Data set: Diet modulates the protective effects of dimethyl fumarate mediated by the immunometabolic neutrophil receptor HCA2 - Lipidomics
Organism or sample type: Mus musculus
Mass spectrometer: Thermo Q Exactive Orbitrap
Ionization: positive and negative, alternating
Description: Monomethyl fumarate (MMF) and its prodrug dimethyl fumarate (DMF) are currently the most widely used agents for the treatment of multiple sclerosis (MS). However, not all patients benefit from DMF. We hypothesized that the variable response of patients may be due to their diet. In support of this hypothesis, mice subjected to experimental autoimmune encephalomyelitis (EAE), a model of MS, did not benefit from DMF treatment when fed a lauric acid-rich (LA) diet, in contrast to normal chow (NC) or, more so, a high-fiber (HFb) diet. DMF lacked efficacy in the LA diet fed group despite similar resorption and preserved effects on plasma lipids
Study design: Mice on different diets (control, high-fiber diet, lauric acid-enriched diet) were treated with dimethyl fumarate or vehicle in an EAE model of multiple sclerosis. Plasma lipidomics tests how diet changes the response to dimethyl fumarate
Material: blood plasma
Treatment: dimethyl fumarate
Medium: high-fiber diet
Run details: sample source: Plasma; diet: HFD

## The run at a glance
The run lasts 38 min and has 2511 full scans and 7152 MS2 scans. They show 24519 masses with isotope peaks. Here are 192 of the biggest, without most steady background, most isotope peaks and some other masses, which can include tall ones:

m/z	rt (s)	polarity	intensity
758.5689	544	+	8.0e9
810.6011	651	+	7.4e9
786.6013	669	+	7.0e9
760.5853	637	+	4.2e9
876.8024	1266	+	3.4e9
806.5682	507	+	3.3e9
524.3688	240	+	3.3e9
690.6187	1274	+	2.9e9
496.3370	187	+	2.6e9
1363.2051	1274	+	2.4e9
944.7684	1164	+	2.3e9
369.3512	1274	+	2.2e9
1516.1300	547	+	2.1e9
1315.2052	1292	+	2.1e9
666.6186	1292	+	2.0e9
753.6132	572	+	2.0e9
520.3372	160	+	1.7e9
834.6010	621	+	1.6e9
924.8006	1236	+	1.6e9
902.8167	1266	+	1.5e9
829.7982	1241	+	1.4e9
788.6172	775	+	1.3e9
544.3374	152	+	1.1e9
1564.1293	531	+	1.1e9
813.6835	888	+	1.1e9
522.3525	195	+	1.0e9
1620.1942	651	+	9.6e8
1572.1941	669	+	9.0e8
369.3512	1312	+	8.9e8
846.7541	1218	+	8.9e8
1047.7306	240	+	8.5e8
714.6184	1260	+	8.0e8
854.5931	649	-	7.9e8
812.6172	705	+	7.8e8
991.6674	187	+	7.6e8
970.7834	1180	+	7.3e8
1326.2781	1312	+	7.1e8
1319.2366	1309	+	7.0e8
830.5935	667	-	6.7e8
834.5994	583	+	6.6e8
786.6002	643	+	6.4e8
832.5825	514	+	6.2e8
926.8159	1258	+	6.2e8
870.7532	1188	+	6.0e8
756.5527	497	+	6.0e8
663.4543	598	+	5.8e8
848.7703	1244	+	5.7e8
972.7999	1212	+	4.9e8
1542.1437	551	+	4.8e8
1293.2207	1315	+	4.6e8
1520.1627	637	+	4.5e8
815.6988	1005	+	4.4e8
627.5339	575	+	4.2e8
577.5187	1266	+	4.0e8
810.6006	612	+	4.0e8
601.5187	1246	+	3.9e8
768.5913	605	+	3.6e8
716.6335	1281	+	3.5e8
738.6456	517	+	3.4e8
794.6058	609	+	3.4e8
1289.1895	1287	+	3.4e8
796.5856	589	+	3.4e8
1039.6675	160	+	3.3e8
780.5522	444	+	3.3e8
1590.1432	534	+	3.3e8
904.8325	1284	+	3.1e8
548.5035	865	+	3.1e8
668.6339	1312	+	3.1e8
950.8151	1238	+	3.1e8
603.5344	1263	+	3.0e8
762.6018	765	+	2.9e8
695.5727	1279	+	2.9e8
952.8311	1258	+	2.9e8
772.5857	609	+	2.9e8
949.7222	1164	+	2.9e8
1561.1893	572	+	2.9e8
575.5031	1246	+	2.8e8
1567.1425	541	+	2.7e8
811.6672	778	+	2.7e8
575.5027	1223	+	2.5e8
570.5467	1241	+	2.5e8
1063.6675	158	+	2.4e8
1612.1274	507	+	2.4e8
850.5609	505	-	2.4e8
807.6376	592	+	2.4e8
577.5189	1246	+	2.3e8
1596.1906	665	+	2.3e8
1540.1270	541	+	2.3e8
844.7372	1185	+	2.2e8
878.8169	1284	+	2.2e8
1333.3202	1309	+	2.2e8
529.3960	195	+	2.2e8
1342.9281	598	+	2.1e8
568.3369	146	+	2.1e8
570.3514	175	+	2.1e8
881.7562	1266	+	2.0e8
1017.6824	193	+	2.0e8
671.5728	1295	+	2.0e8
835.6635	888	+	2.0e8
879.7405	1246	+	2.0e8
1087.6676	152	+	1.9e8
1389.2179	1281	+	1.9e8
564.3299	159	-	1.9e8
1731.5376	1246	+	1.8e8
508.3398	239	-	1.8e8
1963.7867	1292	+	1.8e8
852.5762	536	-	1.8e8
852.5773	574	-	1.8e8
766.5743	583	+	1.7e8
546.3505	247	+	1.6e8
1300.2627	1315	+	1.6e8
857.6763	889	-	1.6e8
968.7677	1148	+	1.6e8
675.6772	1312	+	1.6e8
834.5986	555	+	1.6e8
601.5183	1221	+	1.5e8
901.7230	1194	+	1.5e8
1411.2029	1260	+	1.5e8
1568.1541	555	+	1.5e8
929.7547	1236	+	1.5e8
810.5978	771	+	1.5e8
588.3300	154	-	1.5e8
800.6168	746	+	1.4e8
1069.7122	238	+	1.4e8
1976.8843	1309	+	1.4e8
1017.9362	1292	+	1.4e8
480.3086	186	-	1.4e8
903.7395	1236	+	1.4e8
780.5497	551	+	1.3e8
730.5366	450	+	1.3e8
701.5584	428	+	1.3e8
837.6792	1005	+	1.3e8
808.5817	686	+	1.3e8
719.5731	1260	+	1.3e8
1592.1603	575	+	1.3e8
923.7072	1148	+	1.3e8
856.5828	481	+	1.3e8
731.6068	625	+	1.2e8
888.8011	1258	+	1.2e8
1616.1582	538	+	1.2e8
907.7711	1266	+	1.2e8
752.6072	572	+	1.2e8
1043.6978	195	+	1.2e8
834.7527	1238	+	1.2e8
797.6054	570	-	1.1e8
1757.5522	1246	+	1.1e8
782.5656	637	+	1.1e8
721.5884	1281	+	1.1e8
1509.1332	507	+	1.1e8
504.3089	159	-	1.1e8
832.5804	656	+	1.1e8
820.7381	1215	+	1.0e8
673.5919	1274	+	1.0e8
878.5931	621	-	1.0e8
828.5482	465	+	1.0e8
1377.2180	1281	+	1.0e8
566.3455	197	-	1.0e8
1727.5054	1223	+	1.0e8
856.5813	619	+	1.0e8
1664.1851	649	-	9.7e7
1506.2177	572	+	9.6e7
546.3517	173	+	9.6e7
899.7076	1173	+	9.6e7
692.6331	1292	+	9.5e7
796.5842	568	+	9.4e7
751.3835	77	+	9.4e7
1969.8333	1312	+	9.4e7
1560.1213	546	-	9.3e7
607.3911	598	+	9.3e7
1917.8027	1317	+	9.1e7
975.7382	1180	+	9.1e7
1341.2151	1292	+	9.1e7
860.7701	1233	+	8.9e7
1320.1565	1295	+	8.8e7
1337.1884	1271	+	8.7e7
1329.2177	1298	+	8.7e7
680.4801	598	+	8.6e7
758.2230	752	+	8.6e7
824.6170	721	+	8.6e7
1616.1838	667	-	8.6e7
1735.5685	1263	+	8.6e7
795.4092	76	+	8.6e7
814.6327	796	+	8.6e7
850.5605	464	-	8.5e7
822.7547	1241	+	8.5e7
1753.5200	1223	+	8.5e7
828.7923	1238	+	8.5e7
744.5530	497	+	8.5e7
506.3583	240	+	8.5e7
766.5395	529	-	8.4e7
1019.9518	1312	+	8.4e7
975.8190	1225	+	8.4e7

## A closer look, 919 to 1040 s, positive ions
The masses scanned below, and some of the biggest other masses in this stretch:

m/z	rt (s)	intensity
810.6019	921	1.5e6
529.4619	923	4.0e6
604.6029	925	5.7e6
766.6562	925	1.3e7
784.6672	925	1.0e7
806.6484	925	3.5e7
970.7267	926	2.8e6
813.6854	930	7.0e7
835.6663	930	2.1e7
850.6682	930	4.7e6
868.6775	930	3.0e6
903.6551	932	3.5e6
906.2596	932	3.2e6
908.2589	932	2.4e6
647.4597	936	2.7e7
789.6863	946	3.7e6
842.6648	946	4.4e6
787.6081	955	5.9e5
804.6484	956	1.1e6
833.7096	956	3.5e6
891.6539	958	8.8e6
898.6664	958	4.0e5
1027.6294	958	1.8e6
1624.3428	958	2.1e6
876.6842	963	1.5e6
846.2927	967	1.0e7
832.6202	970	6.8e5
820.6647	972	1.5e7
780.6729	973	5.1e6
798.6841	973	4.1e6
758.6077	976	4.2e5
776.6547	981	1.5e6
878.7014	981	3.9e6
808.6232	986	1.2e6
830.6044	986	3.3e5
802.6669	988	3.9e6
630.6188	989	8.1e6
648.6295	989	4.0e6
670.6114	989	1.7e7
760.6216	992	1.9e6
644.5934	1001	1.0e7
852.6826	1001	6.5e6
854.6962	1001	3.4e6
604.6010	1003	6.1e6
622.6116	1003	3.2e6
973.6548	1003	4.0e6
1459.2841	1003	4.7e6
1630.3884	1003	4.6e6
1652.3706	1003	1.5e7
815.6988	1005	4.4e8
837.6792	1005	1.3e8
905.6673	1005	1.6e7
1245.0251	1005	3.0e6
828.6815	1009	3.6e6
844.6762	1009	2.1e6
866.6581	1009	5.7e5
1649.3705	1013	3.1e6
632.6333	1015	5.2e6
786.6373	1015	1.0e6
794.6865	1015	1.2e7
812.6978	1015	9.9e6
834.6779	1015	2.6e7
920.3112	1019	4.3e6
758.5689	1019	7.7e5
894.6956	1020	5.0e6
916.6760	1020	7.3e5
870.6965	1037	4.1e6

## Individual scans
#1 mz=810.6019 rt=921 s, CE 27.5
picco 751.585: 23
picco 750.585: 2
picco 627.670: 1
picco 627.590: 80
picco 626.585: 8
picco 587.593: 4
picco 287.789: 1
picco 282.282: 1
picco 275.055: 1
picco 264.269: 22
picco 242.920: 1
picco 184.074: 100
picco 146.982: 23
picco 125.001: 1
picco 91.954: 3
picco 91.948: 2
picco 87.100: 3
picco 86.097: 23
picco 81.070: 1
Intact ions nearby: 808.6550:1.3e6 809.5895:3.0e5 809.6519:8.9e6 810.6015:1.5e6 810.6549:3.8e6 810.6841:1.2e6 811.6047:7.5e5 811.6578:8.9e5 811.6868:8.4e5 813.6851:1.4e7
Ion C46H85NO8P+, likely [M+H]+ of C46H84NO8P; structure open. Confidence 0.96. Class: Glycerophospholipids.
Fragment ions:
- 86.097: C5H12N+
- 184.074: C5H15NO4P+
- 264.269: C18H34N+

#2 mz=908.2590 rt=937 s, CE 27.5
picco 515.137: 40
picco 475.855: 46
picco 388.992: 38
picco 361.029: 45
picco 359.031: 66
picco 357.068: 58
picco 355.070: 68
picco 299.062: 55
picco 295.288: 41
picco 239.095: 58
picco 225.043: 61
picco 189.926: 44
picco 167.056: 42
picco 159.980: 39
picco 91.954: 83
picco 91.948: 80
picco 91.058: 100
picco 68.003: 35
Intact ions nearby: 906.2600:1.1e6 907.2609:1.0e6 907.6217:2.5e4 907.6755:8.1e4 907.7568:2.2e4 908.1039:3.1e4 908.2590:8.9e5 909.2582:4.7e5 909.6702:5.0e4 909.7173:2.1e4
Likely siloxane background ion. A better scan would help confirm this. Confidence 0.93.

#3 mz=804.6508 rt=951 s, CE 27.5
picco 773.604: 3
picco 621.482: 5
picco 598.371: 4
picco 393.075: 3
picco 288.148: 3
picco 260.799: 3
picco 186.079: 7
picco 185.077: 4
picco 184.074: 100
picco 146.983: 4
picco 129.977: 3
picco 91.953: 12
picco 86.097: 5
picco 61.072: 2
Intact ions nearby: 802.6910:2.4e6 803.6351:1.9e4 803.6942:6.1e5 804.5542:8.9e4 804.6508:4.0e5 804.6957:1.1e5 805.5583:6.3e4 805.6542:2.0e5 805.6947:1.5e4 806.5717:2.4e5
Ion C45H91NO8P+, likely [M+H]+ of C45H90NO8P; structure open. Confidence 0.96.
Fragment ions:
- 86.097: C5H12N+
- 184.074: C5H15NO4P+

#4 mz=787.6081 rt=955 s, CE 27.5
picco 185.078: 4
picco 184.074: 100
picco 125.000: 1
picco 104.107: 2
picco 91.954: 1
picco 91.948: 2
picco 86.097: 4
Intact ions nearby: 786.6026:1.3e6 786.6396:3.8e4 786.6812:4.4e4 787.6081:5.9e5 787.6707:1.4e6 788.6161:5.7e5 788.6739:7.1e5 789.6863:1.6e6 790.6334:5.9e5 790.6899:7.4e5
Ion formula C44H85NO8P+; adduct and structure open. The selected precursor is its M+1 isotope peak. Confidence 0.92. The spectrum may be mixed.

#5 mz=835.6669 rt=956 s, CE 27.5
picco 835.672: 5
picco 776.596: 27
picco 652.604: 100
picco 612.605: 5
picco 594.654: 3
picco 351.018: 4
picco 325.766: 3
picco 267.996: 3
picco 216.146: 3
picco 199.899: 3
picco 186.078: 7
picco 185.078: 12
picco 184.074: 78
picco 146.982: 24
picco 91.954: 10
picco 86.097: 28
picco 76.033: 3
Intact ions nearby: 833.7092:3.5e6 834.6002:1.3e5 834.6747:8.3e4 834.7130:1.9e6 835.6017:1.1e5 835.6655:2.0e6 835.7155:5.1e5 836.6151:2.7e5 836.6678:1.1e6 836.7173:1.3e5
Ion C47H93N2NaO6P+, likely [M+Na]+ of C47H93N2O6P; structure open. Confidence 0.96. Class: Sphingolipids.
Fragment ions:
- 86.097: C5H12N+
- 146.982: C2H5NaO4P+
- 776.596: C44H84NNaO6P+ (C3H9N lost)
- 835.672: precursor

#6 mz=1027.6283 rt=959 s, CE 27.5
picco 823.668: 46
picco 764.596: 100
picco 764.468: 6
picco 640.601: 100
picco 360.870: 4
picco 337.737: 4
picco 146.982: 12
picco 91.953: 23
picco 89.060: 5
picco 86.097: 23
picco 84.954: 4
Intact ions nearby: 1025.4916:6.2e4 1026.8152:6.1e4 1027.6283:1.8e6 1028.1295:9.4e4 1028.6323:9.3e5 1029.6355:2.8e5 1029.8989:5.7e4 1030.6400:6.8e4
By mass alone: 89.060 C4H9O2+, 86.097 C5H12N+. No confident formula. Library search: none.

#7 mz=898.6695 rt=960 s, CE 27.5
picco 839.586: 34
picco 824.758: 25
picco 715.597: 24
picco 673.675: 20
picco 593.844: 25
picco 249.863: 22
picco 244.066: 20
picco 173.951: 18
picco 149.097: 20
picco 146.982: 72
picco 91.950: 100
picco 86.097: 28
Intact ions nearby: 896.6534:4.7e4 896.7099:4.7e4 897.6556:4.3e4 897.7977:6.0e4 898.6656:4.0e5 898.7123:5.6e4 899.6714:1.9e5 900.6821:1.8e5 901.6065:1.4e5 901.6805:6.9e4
Best ion formula, uncertain: C52H94NNaO7P+. Another ion of the same compound would help confirm this.

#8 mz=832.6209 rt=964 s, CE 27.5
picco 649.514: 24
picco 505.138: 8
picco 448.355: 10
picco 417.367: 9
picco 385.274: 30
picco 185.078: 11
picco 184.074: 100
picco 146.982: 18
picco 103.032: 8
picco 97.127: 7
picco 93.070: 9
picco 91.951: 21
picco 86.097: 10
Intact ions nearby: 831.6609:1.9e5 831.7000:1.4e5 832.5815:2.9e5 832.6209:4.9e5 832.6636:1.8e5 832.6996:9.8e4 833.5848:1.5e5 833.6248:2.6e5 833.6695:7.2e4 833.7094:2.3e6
Ion formula C49H87NO7P+; adduct and structure open. Confidence 0.96.
Fragment ions:
- 86.097: C5H12N+
- 93.070: C7H9+
- 184.074: C5H15NO4P+
- 649.514: C36H74O7P+

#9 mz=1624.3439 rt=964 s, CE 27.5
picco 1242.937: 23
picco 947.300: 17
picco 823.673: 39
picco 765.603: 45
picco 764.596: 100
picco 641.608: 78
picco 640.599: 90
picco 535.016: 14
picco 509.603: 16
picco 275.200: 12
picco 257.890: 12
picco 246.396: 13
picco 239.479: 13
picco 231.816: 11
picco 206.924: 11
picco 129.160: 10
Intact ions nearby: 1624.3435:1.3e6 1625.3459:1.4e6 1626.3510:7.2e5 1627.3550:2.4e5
Best ion formula, uncertain: C92H186N4NaO12P2+. Another ion of the same compound would help confirm this. Much of the strong signal is not assigned to this ion.

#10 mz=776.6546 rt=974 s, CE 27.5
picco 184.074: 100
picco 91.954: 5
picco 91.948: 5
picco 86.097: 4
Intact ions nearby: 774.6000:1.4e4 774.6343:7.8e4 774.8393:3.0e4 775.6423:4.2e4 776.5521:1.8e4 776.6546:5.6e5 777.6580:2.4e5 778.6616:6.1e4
[M+H]+ of PC O-36:0, C44H90NO7P. Confidence 1.00.
Fragment ions:
- 86.097: C5H12N+
- 184.074: C5H15NO4P+

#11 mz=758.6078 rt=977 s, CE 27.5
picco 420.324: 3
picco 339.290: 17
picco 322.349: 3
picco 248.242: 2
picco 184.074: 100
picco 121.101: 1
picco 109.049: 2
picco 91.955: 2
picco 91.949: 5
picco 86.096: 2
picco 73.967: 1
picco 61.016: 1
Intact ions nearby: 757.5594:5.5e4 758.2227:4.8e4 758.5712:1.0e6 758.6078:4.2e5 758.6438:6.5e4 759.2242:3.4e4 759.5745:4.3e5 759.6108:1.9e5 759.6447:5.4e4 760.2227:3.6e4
Ion formula C43H85NO7P+; adduct and structure open. Confidence 0.99.
Fragment ions:
- 184.074: C5H15NO4P+
- 339.290: C21H39O3+

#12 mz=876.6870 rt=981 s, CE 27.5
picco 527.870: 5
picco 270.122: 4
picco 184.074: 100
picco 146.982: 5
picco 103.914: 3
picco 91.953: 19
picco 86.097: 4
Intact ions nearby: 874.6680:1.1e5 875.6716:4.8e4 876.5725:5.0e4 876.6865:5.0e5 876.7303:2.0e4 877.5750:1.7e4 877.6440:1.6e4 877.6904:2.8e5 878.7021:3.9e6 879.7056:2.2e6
Ion C52H95NO7P+, likely [M+H]+ of C52H94NO7P; structure open. Confidence 0.72.
Fragment ions:
- 86.097: C5H12N+
- 184.074: C5H15NO4P+

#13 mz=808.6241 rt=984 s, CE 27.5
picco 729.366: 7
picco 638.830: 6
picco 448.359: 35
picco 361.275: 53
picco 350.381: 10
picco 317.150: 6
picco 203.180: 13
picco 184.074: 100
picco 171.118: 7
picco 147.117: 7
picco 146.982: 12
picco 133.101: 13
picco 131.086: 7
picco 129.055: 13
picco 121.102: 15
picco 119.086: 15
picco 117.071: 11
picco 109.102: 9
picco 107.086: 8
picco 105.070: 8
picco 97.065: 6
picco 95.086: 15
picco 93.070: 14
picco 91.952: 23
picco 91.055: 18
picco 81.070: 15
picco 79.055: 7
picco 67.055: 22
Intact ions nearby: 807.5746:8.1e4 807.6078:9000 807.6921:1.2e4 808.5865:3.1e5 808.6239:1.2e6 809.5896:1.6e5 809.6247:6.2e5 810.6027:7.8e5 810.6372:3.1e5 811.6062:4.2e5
[M+H]+ of PE O-42:5, C47H86NO7P. Confidence 0.91.
Fragment ions:
- 67.055: C5H7+
- 79.055: C6H7+
- 81.070: C6H9+
- 91.055: C7H7+
- 93.070: C7H9+
- 95.086: C7H11+
- 97.065: C6H9O+
- 105.070: C8H9+
- 107.086: C8H11+
- 109.102: C8H13+
- 117.071: C9H9+
- 119.086: C9H11+
- 121.102: C9H13+
- 129.055: C6H9O3+
- 131.086: C10H11+
- 133.101: C10H13+
- 147.117: C11H15+
- 171.118: C13H15+
- 184.074: C5H15NO4P+
- 203.180: C15H23+
- 317.150: C15H26O5P+
- 350.381: C24H48N+
- 361.275: C23H37O3+
- 448.359: C24H51NO4P+

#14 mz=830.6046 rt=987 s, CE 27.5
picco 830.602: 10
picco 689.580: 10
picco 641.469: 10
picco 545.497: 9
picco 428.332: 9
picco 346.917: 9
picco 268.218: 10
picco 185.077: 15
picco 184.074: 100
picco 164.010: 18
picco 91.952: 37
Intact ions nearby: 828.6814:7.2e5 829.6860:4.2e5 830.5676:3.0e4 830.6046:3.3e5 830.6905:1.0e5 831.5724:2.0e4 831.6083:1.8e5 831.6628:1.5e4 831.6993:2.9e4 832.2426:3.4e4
Comes out with scan 13, and together they fit one molecule, C47H86NO7P, as [M+H]+ there and [M+Na]+ here. So this ion is probably C47H86NNaO7P+.
Fragment ions:
- 164.010: C2H8NNaO4P+
- 641.469: C38H67NaO4P+
- 830.602: precursor

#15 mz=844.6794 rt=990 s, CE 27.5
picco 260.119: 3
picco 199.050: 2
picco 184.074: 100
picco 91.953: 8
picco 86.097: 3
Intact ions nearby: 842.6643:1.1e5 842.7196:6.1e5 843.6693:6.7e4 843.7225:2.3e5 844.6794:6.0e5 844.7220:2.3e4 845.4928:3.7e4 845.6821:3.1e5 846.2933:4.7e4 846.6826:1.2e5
Level 3: PC 40:1 | C48H94NO8P | [M+H]+.
Fragment ions:
- 184.074: C5H15NO4P+

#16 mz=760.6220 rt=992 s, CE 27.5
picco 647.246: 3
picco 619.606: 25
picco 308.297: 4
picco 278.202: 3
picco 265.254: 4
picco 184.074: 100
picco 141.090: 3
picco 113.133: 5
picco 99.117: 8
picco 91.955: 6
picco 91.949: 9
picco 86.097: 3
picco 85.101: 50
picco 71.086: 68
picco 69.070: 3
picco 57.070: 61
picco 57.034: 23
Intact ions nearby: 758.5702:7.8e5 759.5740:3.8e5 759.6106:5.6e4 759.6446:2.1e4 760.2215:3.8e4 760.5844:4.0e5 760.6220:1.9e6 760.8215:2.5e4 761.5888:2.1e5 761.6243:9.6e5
Ion formula C43H87NO7P+; adduct and structure open. Confidence 0.98.
Fragment ions:
- 57.034: C3H5O+
- 57.070: C4H9+
- 71.086: C5H11+
- 85.101: C6H13+
- 99.117: C7H15+
- 113.133: C8H17+
- 184.074: C5H15NO4P+
- 619.606: C41H79O3+

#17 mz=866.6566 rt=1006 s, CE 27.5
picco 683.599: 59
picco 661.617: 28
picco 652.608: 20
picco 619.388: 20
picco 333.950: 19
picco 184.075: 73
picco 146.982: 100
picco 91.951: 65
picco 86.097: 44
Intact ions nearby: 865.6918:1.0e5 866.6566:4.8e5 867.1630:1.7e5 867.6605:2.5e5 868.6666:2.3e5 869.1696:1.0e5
This mass peaks at the same time as that of scan 15, and together they fit one molecule, C48H94NO8P, as [M+H]+ there and [M+Na]+ here. [M+Na]+ of PC 40:1, C48H94NO8P. Confidence 0.93.
Fragment ions:
- 86.097: C5H12N+
- 146.982: C2H5NaO4P+

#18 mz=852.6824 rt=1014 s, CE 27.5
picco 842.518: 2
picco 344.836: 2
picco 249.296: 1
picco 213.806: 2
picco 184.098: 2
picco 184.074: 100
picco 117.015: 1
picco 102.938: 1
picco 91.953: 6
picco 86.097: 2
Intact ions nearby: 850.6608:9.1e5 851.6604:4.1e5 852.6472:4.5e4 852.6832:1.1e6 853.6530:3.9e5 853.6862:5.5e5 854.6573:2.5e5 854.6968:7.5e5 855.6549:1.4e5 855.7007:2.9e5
ether phosphatidylcholine; PC O-42:4; C50H94NO7P; [M+H]+.
Fragment ions:
- 184.074: C5H15NO4P+

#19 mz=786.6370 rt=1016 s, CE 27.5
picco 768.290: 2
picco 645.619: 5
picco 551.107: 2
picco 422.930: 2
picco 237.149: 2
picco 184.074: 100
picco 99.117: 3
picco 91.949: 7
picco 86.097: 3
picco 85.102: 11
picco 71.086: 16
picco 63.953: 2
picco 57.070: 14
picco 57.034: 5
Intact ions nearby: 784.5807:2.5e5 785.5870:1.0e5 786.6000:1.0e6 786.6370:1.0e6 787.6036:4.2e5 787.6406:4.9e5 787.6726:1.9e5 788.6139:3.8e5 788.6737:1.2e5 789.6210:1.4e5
[M+H]+ of PE O-40:2, C45H88NO7P. Confidence 0.97.
Fragment ions:
- 57.034: C3H5O+
- 57.070: C4H9+
- 71.086: C5H11+
- 85.102: C6H13+
- 184.074: C5H15NO4P+
- 645.619: C43H81O3+

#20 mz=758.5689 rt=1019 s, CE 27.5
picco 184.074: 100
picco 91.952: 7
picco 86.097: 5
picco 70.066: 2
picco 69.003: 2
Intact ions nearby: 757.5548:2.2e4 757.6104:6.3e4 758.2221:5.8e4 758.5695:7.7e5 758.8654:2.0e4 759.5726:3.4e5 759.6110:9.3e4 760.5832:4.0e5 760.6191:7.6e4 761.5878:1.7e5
Level 3: PC 34:2 | C42H80NO8P | [M+H]+.
Fragment ions:
- 86.097: C5H12N+
- 184.074: C5H15NO4P+

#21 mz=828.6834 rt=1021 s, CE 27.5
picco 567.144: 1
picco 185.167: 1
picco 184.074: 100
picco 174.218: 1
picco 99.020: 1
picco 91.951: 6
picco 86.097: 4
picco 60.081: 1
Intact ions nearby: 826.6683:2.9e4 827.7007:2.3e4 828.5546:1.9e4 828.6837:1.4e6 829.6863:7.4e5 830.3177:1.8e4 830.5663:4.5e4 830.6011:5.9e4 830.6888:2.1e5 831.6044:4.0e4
[M+H]+ of PC O-40:2, C48H94NO7P (rule-based lipid annotation).
Fragment ions:
- 184.074: C5H15NO4P+

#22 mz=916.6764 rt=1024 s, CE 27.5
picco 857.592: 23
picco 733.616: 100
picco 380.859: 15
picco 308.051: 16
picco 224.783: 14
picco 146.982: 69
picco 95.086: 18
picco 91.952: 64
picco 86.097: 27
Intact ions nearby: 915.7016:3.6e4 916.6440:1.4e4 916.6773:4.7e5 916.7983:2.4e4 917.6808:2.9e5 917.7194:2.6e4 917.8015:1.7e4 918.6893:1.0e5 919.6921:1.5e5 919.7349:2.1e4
Likely the lipid PC 44:4 (C52H96NO8P, [M+Na]+). Another ion of the same compound would help confirm this. Confidence 0.88.
Fragment ions:
- 86.097: C5H12N+
- 95.086: C7H11+
- 146.982: C2H5NaO4P+

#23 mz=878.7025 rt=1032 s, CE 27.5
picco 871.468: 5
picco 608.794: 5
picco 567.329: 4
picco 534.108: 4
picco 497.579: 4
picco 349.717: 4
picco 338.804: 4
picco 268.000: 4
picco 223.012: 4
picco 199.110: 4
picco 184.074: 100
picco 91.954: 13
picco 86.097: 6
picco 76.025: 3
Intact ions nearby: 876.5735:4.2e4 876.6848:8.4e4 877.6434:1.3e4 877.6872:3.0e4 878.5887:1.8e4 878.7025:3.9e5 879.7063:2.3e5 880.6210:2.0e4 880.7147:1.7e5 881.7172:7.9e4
Level 3: PC O-44:5 | C52H96NO7P | [M+H]+.
Fragment ions:
- 86.097: C5H12N+
- 184.074: C5H15NO4P+
- 199.110: C7H20O4P+

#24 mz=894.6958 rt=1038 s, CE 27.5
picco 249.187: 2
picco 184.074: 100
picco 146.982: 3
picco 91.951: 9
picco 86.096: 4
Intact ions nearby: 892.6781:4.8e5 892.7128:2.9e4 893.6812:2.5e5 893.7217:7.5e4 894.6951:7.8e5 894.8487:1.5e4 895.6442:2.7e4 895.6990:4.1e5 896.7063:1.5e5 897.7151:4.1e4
This mass peaks at the same time as that of scan 22, and together they fit one molecule, C52H96NO8P, as [M+Na]+ there and [M+H]+ here. So this ion is probably C52H97NO8P+.
Fragment ions:
- 86.096: C5H12N+
- 184.074: C5H15NO4P+

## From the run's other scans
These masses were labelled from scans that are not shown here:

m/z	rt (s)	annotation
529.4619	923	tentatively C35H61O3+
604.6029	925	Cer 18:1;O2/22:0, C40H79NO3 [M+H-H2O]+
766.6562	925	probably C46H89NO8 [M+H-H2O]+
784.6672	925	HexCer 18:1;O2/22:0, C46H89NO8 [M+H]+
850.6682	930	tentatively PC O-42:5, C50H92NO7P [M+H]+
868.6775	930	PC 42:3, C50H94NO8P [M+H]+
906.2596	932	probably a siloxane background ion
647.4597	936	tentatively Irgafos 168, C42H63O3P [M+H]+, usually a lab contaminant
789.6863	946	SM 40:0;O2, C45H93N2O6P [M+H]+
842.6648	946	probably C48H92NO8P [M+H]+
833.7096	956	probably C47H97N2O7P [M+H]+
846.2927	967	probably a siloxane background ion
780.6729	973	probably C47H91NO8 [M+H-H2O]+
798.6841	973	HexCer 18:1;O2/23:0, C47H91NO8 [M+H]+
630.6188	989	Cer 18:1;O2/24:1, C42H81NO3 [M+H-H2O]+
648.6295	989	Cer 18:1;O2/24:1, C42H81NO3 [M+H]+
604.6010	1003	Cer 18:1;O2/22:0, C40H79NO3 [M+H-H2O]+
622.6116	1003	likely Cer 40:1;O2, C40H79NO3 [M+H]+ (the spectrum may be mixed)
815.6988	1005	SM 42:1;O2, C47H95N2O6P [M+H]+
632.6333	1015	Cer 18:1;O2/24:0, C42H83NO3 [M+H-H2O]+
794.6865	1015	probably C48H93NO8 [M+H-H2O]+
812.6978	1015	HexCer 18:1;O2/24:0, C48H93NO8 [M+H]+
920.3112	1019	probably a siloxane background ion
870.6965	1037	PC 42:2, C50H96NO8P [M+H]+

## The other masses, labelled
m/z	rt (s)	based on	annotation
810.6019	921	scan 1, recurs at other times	probably C46H84NO8P [M+H]+ (perhaps background, or a peak's tail)
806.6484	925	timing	probably [M+Na]+ of the molecule that gives 784.6672 (HexCer 18:1;O2/22:0)
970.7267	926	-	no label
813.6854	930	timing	probably [M+H]+ of the molecule that gives 835.6663 (C47H93N2O6P)
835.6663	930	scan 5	probably C47H93N2O6P [M+Na]+
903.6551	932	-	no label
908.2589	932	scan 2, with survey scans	probably an isotope peak of 906.2596
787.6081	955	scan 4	perhaps an isotope peak of C44H85NO8P+
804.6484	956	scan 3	probably C45H90NO8P [M+H]+
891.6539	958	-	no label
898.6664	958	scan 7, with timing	probably [M+Na]+ of the molecule that gives 876.6842 (C52H94NO7P)
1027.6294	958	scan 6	no label
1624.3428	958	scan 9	tentatively C92H186N4NaO12P2+ (the spectrum may be mixed)
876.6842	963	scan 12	probably C52H94NO7P [M+H]+
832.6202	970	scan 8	C49H87NO7P+
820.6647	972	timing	probably [M+Na]+ of the molecule that gives 798.6841 (HexCer 18:1;O2/23:0)
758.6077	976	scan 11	C43H85NO7P+
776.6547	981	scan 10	PC O-36:0, C44H90NO7P [M+H]+
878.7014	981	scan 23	PC O-44:5, C52H96NO7P [M+H]+
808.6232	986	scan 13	PE O-42:5, C47H86NO7P [M+H]+
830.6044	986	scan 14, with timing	probably [M+Na]+ of the molecule that gives 808.6232 (PE O-42:5)
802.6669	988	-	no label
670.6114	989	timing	probably [M+Na]+ of the molecule that gives 648.6295 (Cer 18:1;O2/24:1)
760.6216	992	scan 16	C43H87NO7P+
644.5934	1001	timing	probably [M+Na]+ of the molecule that gives 622.6116 (likely Cer 40:1;O2)
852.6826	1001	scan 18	PC O-42:4, C50H94NO7P [M+H]+
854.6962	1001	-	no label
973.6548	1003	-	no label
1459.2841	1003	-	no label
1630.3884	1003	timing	probably [2M+H]+ of the molecule that gives 815.6988 (SM 42:1;O2)
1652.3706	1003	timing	probably [2M+Na]+ of the molecule that gives 815.6988 (SM 42:1;O2)
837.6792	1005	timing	probably [M+Na]+ of the molecule that gives 815.6988 (SM 42:1;O2)
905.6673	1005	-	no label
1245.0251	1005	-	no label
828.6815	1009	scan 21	PC O-40:2, C48H94NO7P [M+H]+
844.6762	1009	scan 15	PC 40:1, C48H94NO8P [M+H]+
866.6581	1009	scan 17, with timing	probably [M+Na]+ of the molecule that gives 844.6762 (PC 40:1)
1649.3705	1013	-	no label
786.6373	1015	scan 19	PE O-40:2, C45H88NO7P [M+H]+
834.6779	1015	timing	probably [M+Na]+ of the molecule that gives 812.6978 (HexCer 18:1;O2/24:0)
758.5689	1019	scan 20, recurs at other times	PC 34:2, C42H80NO8P [M+H]+ (perhaps background, or a peak's tail)
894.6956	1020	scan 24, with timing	probably [M+H]+ of the molecule that gives 916.6760 (likely PC 44:4)
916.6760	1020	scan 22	likely PC 44:4, C52H96NO8P [M+Na]+

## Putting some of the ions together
- At 925 s, 2 masses probably come from one molecule, HexCer 18:1;O2/22:0 (C46H89NO8): 784.6672 [M+H]+ and 806.6484 [M+Na]+.
- At 930 s, 2 masses probably come from one molecule, C47H93N2O6P: 835.6663 [M+Na]+ and 813.6854 [M+H]+.
- At 963 s, 2 masses probably come from one molecule, C52H94NO7P: 876.6842 [M+H]+ and 898.6664 [M+Na]+.
- At 973 s, 2 masses probably come from one molecule, HexCer 18:1;O2/23:0 (C47H91NO8): 798.6841 [M+H]+ and 820.6647 [M+Na]+.
- At 986 s, 2 masses probably come from one molecule, PE O-42:5 (C47H86NO7P): 808.6232 [M+H]+ and 830.6044 [M+Na]+.
- At 989 s, 2 masses probably come from one molecule, Cer 18:1;O2/24:1 (C42H81NO3): 648.6295 [M+H]+ and 670.6114 [M+Na]+.
- At 1003 s, 2 masses probably come from one molecule, likely Cer 40:1;O2 (C40H79NO3): 622.6116 [M+H]+ and 644.5934 [M+Na]+.
- At 1005 s, 4 masses probably come from one molecule, SM 42:1;O2 (C47H95N2O6P): 815.6988 [M+H]+, 837.6792 [M+Na]+, 1630.3884 [2M+H]+ and 1652.3706 [2M+Na]+.
- At 1009 s, 2 masses probably come from one molecule, PC 40:1 (C48H94NO8P): 844.6762 [M+H]+ and 866.6581 [M+Na]+.
- At 1015 s, 2 masses probably come from one molecule, HexCer 18:1;O2/24:0 (C48H93NO8): 812.6978 [M+H]+ and 834.6779 [M+Na]+.
- At 1020 s, 2 masses probably come from one molecule, likely PC 44:4 (C52H96NO8P): 916.6760 [M+Na]+ and 894.6956 [M+H]+.